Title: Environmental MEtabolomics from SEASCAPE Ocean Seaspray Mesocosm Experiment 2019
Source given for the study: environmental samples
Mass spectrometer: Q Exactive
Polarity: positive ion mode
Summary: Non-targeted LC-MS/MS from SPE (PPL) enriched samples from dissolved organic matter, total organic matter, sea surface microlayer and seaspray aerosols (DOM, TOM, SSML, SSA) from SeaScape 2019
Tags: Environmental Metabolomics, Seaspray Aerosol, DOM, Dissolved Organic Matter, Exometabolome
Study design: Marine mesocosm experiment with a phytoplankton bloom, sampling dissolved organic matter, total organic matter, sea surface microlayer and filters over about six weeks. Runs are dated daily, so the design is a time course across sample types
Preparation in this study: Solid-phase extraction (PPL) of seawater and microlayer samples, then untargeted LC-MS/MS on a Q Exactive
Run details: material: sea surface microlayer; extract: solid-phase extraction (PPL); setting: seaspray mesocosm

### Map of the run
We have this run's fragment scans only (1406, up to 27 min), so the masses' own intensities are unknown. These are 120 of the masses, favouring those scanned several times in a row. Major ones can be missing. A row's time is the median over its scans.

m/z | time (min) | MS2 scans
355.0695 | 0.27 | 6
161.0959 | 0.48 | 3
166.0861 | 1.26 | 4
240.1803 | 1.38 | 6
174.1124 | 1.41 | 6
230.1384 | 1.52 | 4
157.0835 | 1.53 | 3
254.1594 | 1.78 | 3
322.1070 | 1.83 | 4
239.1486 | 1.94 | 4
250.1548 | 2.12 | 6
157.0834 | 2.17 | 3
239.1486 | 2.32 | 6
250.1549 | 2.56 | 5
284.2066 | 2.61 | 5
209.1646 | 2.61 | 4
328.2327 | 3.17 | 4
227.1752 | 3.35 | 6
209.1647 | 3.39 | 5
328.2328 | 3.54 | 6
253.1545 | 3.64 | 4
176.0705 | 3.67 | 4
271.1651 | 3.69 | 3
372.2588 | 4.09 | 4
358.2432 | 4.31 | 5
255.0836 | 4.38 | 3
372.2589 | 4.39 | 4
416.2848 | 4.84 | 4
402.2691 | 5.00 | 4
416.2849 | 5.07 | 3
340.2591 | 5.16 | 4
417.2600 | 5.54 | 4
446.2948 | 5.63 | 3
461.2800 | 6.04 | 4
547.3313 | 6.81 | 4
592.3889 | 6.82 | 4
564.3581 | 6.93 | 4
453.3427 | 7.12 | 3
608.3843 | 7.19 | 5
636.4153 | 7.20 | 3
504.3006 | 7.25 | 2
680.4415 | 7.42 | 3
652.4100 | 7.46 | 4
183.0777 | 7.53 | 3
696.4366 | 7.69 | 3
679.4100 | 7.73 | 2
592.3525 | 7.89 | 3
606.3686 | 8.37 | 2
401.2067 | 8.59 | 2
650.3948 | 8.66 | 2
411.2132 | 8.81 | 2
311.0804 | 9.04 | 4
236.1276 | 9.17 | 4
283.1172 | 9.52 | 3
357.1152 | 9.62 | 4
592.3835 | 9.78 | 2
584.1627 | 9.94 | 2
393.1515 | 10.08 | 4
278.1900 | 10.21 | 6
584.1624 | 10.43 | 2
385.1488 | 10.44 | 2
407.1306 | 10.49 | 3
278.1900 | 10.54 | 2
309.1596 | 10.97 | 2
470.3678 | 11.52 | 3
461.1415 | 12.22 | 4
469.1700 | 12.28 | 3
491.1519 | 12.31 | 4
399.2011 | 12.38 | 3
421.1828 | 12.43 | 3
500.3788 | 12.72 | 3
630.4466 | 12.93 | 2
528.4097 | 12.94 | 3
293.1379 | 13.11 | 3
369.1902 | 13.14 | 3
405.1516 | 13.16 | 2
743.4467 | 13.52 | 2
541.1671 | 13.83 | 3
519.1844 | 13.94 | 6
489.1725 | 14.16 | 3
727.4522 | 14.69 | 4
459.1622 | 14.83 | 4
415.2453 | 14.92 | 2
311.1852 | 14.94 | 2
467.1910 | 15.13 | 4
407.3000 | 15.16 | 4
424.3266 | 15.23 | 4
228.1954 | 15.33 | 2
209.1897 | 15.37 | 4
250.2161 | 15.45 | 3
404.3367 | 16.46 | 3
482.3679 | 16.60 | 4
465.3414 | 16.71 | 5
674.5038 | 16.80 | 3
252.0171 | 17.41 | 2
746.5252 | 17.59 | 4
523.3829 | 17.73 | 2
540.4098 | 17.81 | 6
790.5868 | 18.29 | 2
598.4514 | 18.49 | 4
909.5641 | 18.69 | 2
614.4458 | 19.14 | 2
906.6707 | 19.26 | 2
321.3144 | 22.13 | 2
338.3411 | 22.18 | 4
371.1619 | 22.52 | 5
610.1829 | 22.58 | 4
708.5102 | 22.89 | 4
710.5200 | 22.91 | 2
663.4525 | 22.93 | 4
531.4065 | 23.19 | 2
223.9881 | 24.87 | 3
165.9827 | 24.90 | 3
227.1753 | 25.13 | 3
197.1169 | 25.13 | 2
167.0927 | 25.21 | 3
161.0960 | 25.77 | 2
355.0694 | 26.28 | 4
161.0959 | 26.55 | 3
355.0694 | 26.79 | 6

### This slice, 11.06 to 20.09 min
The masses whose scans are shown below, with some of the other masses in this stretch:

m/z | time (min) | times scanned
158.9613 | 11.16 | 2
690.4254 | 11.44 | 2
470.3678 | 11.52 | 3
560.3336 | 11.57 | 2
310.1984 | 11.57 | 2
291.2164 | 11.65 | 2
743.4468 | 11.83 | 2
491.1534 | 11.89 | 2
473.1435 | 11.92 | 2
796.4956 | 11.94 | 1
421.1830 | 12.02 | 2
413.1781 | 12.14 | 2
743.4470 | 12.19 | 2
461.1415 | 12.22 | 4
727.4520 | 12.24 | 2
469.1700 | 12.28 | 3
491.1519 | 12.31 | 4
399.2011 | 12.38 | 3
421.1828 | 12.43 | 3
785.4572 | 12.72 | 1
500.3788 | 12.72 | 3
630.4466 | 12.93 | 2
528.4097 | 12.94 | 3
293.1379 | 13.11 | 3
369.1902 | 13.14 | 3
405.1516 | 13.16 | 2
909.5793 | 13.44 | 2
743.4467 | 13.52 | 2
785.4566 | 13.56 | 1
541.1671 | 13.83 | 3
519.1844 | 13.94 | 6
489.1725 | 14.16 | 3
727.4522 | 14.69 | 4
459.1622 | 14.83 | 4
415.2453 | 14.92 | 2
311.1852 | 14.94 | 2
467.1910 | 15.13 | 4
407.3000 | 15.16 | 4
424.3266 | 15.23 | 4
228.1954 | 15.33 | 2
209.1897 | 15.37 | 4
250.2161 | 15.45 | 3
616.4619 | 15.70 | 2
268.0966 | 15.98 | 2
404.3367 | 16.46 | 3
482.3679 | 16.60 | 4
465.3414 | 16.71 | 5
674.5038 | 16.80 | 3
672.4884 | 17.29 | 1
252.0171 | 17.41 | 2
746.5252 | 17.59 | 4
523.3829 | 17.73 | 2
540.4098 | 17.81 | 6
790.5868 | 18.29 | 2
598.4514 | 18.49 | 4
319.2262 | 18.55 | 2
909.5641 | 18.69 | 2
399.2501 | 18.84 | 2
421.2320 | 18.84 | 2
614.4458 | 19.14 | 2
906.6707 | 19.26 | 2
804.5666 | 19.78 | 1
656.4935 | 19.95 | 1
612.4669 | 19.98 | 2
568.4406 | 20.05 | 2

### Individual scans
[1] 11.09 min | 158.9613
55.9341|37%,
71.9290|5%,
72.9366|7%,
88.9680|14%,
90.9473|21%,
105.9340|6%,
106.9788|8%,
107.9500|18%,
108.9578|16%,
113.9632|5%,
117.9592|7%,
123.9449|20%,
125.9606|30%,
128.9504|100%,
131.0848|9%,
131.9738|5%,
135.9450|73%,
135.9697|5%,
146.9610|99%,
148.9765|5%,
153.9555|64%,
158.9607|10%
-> Likely salt cluster ion.

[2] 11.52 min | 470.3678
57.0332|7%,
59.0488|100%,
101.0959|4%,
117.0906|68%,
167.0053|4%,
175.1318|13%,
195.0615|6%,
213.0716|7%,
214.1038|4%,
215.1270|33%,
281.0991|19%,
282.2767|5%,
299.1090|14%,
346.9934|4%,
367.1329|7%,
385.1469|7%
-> C23H52NO8+; most likely C23H48O8 as [M+NH4]+. No structure assigned. A better scan would help confirm this.
Fragment ions: 215.1270 = C11H19O4+; 175.1318 = C9H19O3+; 117.0906 = C6H13O2+; 101.0959 = C6H13O+; 59.0488 = C3H7O+; 57.0332 = C3H5O+
Chance of each structure for C23H48O8 [M+NH4]+: CCOC(C)COC(C)COC(C)COC(C)COC(C)COC(C)COC(C)CO 0.19; CCOCC(C)OCC(C)OCC(C)OCC(C)OCC(C)OCC(C)OCC(C)O 0.12; none of these 0.69

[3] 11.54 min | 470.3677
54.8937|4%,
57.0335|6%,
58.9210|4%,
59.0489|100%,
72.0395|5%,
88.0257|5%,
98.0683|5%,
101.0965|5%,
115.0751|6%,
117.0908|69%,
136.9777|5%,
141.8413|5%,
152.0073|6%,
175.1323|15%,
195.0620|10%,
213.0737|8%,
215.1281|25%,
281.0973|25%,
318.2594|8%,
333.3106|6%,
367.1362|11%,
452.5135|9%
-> C23H52NO8+; most likely C23H48O8 as [M+NH4]+. No structure assigned. A better scan would help confirm this.
Fragment ions: 215.1281 = C11H19O4+; 175.1323 = C9H19O3+; 117.0908 = C6H13O2+; 115.0751 = C6H11O2+; 101.0965 = C6H13O+; 59.0489 = C3H7O+; 57.0335 = C3H5O+
Chance of each structure for C23H48O8 [M+NH4]+: CCOC(C)COC(C)COC(C)COC(C)COC(C)COC(C)COC(C)CO 0.19; CCOCC(C)OCC(C)OCC(C)OCC(C)OCC(C)OCC(C)OCC(C)O 0.12; none of these 0.69

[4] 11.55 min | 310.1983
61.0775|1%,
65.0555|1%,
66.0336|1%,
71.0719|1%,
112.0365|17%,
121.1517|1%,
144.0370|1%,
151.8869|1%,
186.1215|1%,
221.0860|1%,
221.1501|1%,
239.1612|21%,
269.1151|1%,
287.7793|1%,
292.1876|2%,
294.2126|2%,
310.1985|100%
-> Best ion formula, uncertain: C15H29NNaO4+.
Fragment ions: 310.1985 = C15H29NNaO4+ precursor; 292.1876 = C15H27NNaO3+; 239.1612 = C12H24NaO3+; 221.1501 = C12H22NaO2+; 112.0365 = C3H7NNaO2+; 66.0336 = C4H4N+

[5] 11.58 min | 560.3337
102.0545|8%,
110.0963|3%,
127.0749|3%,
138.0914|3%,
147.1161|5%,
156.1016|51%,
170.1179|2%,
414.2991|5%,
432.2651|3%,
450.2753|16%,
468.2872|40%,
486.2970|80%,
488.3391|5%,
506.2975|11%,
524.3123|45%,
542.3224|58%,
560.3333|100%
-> Losses from the precursor: H2O to 542.3224, 2 H2O to 524.3123. Ranked ion formulas (unconfirmed): C28H51NO8P+, score 0.80; C33H47NNaO5+, score 0.11. The first would be C28H50NO8P as [M+H]+. Under C28H51NO8P+: fragment formulas: 542.3224 C28H49NO7P+, 524.3123 C28H47NO6P+, 486.2970 C25H45NO6P+, 468.2872 C25H43NO5P+, 450.2753 C25H41NO4P+, 414.2991 C26H40NO3+, 156.1016 C8H14NO2+, 147.1161 C11H15+, 102.0545 C4H8NO2+. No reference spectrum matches.

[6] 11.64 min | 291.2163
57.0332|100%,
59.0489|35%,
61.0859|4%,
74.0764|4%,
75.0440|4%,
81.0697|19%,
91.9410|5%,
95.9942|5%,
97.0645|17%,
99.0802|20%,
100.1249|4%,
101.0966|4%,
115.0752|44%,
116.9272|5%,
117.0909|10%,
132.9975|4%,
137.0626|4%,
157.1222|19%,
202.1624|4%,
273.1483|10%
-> Tentatively C=CCOCC(C)OCC(C)OCC(C)OCC(C)O or a related isomer (C15H30O5, [M+H]+).
Fragment ions: 157.1222 = C9H17O2+; 117.0909 = C6H13O2+; 115.0752 = C6H11O2+; 99.0802 = C6H11O+; 97.0645 = C6H9O+; 81.0697 = C6H9+; 59.0489 = C3H7O+; 57.0332 = C3H5O+
Chance of each structure for C15H30O5 [M+H]+: C=CCOCC(C)OCC(C)OCC(C)OCC(C)O 0.40; 2-[2-[2-(2-prop-2-enoxypropoxy)propoxy]propoxy]propan-1-ol, C=CCOC(C)COC(C)COC(C)COC(C)CO 0.18; none of these 0.42

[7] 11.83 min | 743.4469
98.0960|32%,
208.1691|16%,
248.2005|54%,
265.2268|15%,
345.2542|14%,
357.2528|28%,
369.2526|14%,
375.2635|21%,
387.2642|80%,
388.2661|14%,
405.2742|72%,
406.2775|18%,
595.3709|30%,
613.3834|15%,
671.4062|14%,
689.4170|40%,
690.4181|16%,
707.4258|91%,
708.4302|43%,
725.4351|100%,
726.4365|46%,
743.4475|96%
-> Losses from the precursor: H2O to 725.4351, 2 H2O to 707.4258. By mass alone: 98.0960 C6H12N+. No formula scored well. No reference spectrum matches.

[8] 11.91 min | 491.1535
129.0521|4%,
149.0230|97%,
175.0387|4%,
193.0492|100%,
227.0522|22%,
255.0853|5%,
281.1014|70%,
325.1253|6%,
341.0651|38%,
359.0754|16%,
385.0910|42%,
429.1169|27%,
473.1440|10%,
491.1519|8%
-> Tentatively O=C(OCCO)c1ccc(C(=O)OCCOC(=O)c2ccc(C(=O)OCCOCCO)cc2)cc1 or a related isomer (C24H26O11, [M+H]+). Class: Carboxylic acids and derivatives.
Fragment ions: 491.1519 = C24H27O11+ precursor; 473.1440 = C24H25O10+; 429.1169 = C22H21O9+; 385.0910 = C20H17O8+; 359.0754 = C18H15O8+; 341.0651 = C18H13O7+; 281.1014 = C14H17O6+; 255.0853 = C12H15O6+; 193.0492 = C10H9O4+; 175.0387 = C10H7O3+; 149.0230 = C8H5O3+
Chance of each structure for C24H26O11 [M+H]+: O=C(OCCO)c1ccc(C(=O)OCCOC(=O)c2ccc(C(=O)OCCOCCO)cc2)cc1 0.24; none of these 0.76

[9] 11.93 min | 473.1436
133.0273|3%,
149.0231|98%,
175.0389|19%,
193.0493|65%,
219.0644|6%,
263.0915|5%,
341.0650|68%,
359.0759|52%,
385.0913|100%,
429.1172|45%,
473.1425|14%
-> Appears at about the same time as scan 8, and the two masses fit one molecule, C24H26O11, as [M+H]+ there and [M+H-H2O]+ here. From this scan alone: Tentatively O=C1OCCOCCOC(=O)c2cccc(c2)C(=O)OCCOCCOC(=O)c2cccc1c2 or a related isomer (C24H24O10, [M+H]+).
Fragment ions: 473.1425 = C24H25O10+ precursor; 429.1172 = C22H21O9+; 385.0913 = C20H17O8+; 359.0759 = C18H15O8+; 341.0650 = C18H13O7+; 263.0915 = C14H15O5+; 219.0644 = C12H11O4+; 193.0493 = C10H9O4+; 175.0389 = C10H7O3+; 149.0231 = C8H5O3+

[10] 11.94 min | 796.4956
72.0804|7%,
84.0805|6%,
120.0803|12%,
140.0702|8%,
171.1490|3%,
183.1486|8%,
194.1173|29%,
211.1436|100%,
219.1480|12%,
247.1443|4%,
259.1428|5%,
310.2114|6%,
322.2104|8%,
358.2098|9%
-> By mass alone: 140.0702 C7H10NO2+, 120.0803 C8H10N+, 84.0805 C5H10N+, 72.0804 C4H10N+. No formula scored well. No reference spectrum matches.

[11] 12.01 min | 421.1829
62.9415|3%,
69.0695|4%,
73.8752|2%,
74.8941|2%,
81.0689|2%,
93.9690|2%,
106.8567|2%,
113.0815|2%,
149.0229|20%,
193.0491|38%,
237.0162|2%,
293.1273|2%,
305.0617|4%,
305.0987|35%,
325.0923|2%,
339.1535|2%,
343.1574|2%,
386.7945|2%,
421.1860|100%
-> By mass alone: 113.0815 C4H9N4+, 69.0695 C5H9+. Ranked ion formulas (unconfirmed): C18H25N6O6+, score 0.19. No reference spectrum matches.

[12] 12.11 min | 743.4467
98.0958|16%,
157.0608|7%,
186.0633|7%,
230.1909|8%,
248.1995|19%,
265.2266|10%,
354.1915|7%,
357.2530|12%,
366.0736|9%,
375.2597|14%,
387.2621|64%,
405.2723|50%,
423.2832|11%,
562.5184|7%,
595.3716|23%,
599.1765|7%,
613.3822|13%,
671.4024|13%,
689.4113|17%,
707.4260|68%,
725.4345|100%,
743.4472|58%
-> Losses from the precursor: H2O to 725.4345, 2 H2O to 707.4260. Ranked ion formulas (unconfirmed): C41H63N2O10+, score 0.67. The first would be C41H62N2O10 as [M+H]+. Under C41H63N2O10+: fragment formulas: 725.4345 C41H61N2O9+, 707.4260 C41H59N2O8+, 671.4024 C41H55N2O6+, 613.3822 C35H53N2O7+, 595.3716 C35H51N2O6+, 423.2832 C23H39N2O5+, 405.2723 C23H37N2O4+, 387.2621 C23H35N2O3+, 357.2530 C22H33N2O2+, 265.2266 C16H29N2O+, 248.1995 C16H26NO+, 157.0608 C6H9N2O3+, 98.0958 C6H12N+. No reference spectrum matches.

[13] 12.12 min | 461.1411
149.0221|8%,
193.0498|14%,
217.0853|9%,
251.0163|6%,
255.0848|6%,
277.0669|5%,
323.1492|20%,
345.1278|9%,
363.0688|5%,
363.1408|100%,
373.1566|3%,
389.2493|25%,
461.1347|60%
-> No formula scored well. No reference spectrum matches.

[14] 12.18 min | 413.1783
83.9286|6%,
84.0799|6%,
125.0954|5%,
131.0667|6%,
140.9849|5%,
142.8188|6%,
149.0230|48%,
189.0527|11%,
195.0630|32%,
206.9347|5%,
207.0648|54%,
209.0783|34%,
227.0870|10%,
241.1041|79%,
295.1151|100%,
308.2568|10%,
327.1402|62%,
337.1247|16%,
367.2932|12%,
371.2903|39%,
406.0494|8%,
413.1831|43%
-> Best ion formula, uncertain: C20H29O9+. A better scan would help confirm this. Much of the strong signal is not assigned to this ion.

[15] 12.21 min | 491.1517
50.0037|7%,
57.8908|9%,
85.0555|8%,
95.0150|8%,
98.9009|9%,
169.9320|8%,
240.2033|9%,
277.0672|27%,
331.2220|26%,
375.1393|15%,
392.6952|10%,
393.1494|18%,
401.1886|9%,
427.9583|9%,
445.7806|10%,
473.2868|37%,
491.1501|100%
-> Best ion formula, uncertain: C22H28NaO11+. A better scan would help confirm this.

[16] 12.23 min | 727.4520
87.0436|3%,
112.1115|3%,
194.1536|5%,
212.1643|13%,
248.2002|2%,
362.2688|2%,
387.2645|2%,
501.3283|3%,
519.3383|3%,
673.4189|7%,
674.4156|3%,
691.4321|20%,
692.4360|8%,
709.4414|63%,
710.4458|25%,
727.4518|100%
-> C41H63N2O9+; most likely C41H62N2O9 as [M+H]+. No structure assigned.
Fragment ions: 727.4518 = C41H63N2O9+ precursor; 709.4414 = C41H61N2O8+; 691.4321 = C41H59N2O7+; 673.4189 = C41H57N2O6+; 212.1643 = C12H22NO2+; 194.1536 = C12H20NO+; 112.1115 = C7H14N+; 87.0436 = C4H7O2+

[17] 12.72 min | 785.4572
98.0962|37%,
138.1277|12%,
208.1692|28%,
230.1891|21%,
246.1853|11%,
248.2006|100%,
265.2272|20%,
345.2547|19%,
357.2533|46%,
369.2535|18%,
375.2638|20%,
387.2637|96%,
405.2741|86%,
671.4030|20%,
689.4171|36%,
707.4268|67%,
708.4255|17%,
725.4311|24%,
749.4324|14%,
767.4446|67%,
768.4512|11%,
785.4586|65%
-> Best ion formula, uncertain: C43H65N2O11+.
Fragment ions: 785.4586 = C43H65N2O11+ precursor; 768.4512 = C43H64N2O10+•; 767.4446 = C43H63N2O10+; 707.4268 = C41H59N2O8+; 671.4030 = C41H55N2O6+; 405.2741 = C23H37N2O4+; 387.2637 = C23H35N2O3+; 375.2638 = C22H35N2O3+; 369.2535 = C23H33N2O2+; 357.2533 = C22H33N2O2+; 265.2272 = C16H29N2O+; 248.2006 = C16H26NO+; 246.1853 = C16H24NO+; 230.1891 = C16H24N+; 208.1692 = C13H22NO+; 138.1277 = C9H16N+; 98.0962 = C6H12N+

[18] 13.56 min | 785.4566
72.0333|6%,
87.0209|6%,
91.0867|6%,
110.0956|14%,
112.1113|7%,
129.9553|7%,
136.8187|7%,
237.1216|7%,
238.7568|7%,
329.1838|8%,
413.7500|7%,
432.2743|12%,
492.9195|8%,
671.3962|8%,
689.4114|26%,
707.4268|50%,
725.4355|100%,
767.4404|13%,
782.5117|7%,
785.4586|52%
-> Losses from the precursor: C2H4O2 to 725.4355. By mass alone: 112.1113 C7H14N+, 91.0867 C3H11N2O+. No formula scored well. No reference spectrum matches.

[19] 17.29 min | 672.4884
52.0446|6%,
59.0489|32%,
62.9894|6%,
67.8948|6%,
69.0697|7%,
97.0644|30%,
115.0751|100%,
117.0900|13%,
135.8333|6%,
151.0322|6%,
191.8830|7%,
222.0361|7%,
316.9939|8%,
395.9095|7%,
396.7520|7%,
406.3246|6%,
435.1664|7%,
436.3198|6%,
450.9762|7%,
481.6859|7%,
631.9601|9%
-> C33H70NO12+; most likely C33H66O12 as [M+NH4]+. No structure assigned. A better scan would help confirm this.
Fragment ions: 117.0900 = C6H13O2+; 115.0751 = C6H11O2+; 97.0644 = C6H9O+; 69.0697 = C5H9+; 59.0489 = C3H7O+

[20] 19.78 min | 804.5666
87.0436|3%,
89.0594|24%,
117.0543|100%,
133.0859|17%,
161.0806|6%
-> Best ion formula, uncertain: C39H82NO15+.
Fragment ions: 161.0806 = C7H13O4+; 133.0859 = C6H13O3+; 117.0543 = C5H9O3+; 89.0594 = C4H9O2+

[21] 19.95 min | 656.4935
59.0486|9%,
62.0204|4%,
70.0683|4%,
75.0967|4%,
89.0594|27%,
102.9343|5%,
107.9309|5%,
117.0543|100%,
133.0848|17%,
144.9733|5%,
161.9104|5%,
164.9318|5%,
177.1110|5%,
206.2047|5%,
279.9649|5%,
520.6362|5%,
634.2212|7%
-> Best ion formula, uncertain: C33H70NO11+. The call may need more than this one scan.
Fragment ions: 177.1110 = C8H17O4+; 133.0848 = C6H13O3+; 117.0543 = C5H9O3+; 89.0594 = C4H9O2+; 59.0486 = C3H7O+

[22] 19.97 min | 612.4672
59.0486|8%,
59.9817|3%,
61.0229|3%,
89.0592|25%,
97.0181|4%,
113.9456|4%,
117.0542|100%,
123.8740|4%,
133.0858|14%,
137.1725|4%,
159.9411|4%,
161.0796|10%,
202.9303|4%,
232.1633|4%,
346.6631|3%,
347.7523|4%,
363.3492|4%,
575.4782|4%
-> Best ion formula, uncertain: C31H66NO10+. The call may need more than this one scan.
Fragment ions: 161.0796 = C7H13O4+; 133.0858 = C6H13O3+; 117.0542 = C5H9O3+; 89.0592 = C4H9O2+; 59.0486 = C3H7O+

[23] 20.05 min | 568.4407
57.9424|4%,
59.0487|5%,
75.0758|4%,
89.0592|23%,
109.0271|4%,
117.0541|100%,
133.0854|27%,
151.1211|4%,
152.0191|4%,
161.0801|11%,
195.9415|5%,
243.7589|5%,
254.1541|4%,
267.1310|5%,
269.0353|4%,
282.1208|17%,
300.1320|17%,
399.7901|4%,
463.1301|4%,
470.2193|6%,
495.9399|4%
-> Ranked ion formulas (unconfirmed): C29H62NO9+, score 0.55. Under C29H62NO9+: fragments: 254.1541 C17H20NO+, 161.0801 C7H13O4+, 152.0191 C3H6NO6+, 133.0854 C6H13O3+, 117.0541 C5H9O3+, 89.0592 C4H9O2+, 59.0487 C3H7O+. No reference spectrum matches.

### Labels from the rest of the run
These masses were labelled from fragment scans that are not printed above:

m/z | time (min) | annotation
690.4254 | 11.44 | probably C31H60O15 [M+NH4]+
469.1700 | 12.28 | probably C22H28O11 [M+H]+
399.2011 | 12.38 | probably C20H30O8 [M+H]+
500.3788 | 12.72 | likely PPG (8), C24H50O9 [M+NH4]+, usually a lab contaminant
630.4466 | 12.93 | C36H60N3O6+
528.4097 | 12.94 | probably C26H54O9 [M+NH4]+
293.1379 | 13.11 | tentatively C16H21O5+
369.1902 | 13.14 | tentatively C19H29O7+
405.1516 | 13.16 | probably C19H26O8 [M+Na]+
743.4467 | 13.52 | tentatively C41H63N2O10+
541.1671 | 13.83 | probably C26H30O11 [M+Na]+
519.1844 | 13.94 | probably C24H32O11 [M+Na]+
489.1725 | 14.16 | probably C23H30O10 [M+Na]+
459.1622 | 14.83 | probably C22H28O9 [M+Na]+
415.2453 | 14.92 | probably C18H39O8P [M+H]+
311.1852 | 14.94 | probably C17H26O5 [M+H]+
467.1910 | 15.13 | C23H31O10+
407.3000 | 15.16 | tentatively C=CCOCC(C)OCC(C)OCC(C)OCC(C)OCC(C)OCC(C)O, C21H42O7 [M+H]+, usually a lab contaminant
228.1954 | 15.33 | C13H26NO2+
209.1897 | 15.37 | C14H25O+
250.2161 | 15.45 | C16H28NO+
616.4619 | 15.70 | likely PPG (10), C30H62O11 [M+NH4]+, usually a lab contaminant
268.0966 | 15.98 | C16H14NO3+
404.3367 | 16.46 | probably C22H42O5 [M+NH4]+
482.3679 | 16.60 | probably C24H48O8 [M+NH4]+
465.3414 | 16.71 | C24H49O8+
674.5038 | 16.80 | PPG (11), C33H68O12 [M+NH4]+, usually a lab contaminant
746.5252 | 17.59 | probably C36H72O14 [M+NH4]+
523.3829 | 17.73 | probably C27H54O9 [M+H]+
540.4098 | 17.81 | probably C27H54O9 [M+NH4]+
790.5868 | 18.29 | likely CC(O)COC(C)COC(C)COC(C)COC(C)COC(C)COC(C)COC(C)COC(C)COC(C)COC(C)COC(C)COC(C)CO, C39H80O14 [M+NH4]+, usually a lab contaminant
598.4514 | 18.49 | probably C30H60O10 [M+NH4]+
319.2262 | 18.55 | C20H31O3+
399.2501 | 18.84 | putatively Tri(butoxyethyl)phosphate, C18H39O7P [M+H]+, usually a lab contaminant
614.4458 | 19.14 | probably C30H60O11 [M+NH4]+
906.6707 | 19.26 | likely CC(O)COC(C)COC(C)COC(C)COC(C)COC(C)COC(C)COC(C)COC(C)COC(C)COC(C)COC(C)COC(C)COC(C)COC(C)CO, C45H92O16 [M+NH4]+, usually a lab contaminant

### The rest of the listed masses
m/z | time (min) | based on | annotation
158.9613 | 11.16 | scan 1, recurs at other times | probably a salt cluster ion (perhaps background, or a peak's tail)
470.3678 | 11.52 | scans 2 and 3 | probably C23H48O8 [M+NH4]+
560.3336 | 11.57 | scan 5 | unassigned
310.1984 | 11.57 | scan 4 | tentatively C15H29NNaO4+
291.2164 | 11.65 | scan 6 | tentatively C=CCOCC(C)OCC(C)OCC(C)OCC(C)O or an isomer, C15H30O5 [M+H]+, usually a lab contaminant
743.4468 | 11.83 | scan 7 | unassigned
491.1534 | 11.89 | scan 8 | tentatively O=C(OCCO)c1ccc(C(=O)OCCOC(=O)c2ccc(C(=O)OCCOCCO)cc2)cc1 or an isomer, C24H26O11 [M+H]+, usually a lab contaminant
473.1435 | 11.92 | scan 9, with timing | tentatively O=C1OCCOCCOC(=O)c2cccc(c2)C(=O)OCCOCCOC(=O)c2cccc1c2 or an isomer, C24H24O10 [M+H]+, usually a lab contaminant, though it may just be [M+H-H2O]+ of the molecule that gives 491.1534 (C24H26O11), usually a lab contaminant
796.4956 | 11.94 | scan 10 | unassigned
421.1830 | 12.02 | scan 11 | unassigned
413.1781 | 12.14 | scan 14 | tentatively C20H29O9+ (the spectrum may be mixed)
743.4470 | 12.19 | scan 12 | unassigned
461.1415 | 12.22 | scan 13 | unassigned
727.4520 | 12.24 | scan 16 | probably C41H62N2O9 [M+H]+
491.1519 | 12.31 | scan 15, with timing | probably [M+Na]+ of the molecule that gives 469.1700 (C22H28O11)
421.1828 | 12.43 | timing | probably [M+Na]+ of the molecule that gives 399.2011 (C20H30O8)
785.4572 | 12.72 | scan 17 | tentatively C43H65N2O11+
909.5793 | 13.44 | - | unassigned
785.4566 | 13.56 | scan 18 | unassigned
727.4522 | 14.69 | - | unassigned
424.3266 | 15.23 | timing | probably [M+NH4]+ of the molecule that gives 407.3000 (tentatively C=CCOCC(C)OCC(C)OCC(C)OCC(C)OCC(C)OCC(C)O), usually a lab contaminant
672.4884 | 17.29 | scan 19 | probably C33H66O12 [M+NH4]+
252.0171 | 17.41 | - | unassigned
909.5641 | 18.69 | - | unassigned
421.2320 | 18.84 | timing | probably [M+Na]+ of the molecule that gives 399.2501 (putatively Tri(butoxyethyl)phosphate), usually a lab contaminant
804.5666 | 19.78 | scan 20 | tentatively C39H82NO15+, in a PEG-type series, so probably a contaminant
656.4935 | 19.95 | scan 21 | tentatively C33H70NO11+, in a PEG-type series, so probably a contaminant
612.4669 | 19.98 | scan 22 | tentatively C31H66NO10+, in a PEG-type series, so probably a contaminant
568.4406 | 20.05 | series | likely a PEG-type polymer or detergent, one of a series with steps of C2H4O

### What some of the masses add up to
- At 12.28 min, 2 masses probably come from one molecule, C22H28O11: 469.1700 [M+H]+ and 491.1519 [M+Na]+.
- At 12.38 min, 2 masses probably come from one molecule, C20H30O8: 399.2011 [M+H]+ and 421.1828 [M+Na]+.
- At 15.16 min, 2 masses probably come from one molecule, tentatively C=CCOCC(C)OCC(C)OCC(C)OCC(C)OCC(C)OCC(C)O (C21H42O7), usually a lab contaminant: 407.3000 [M+H]+ and 424.3266 [M+NH4]+.
- At 18.84 min, 2 masses probably come from one molecule, putatively Tri(butoxyethyl)phosphate (C18H39O7P), usually a lab contaminant: 399.2501 [M+H]+ and 421.2320 [M+Na]+.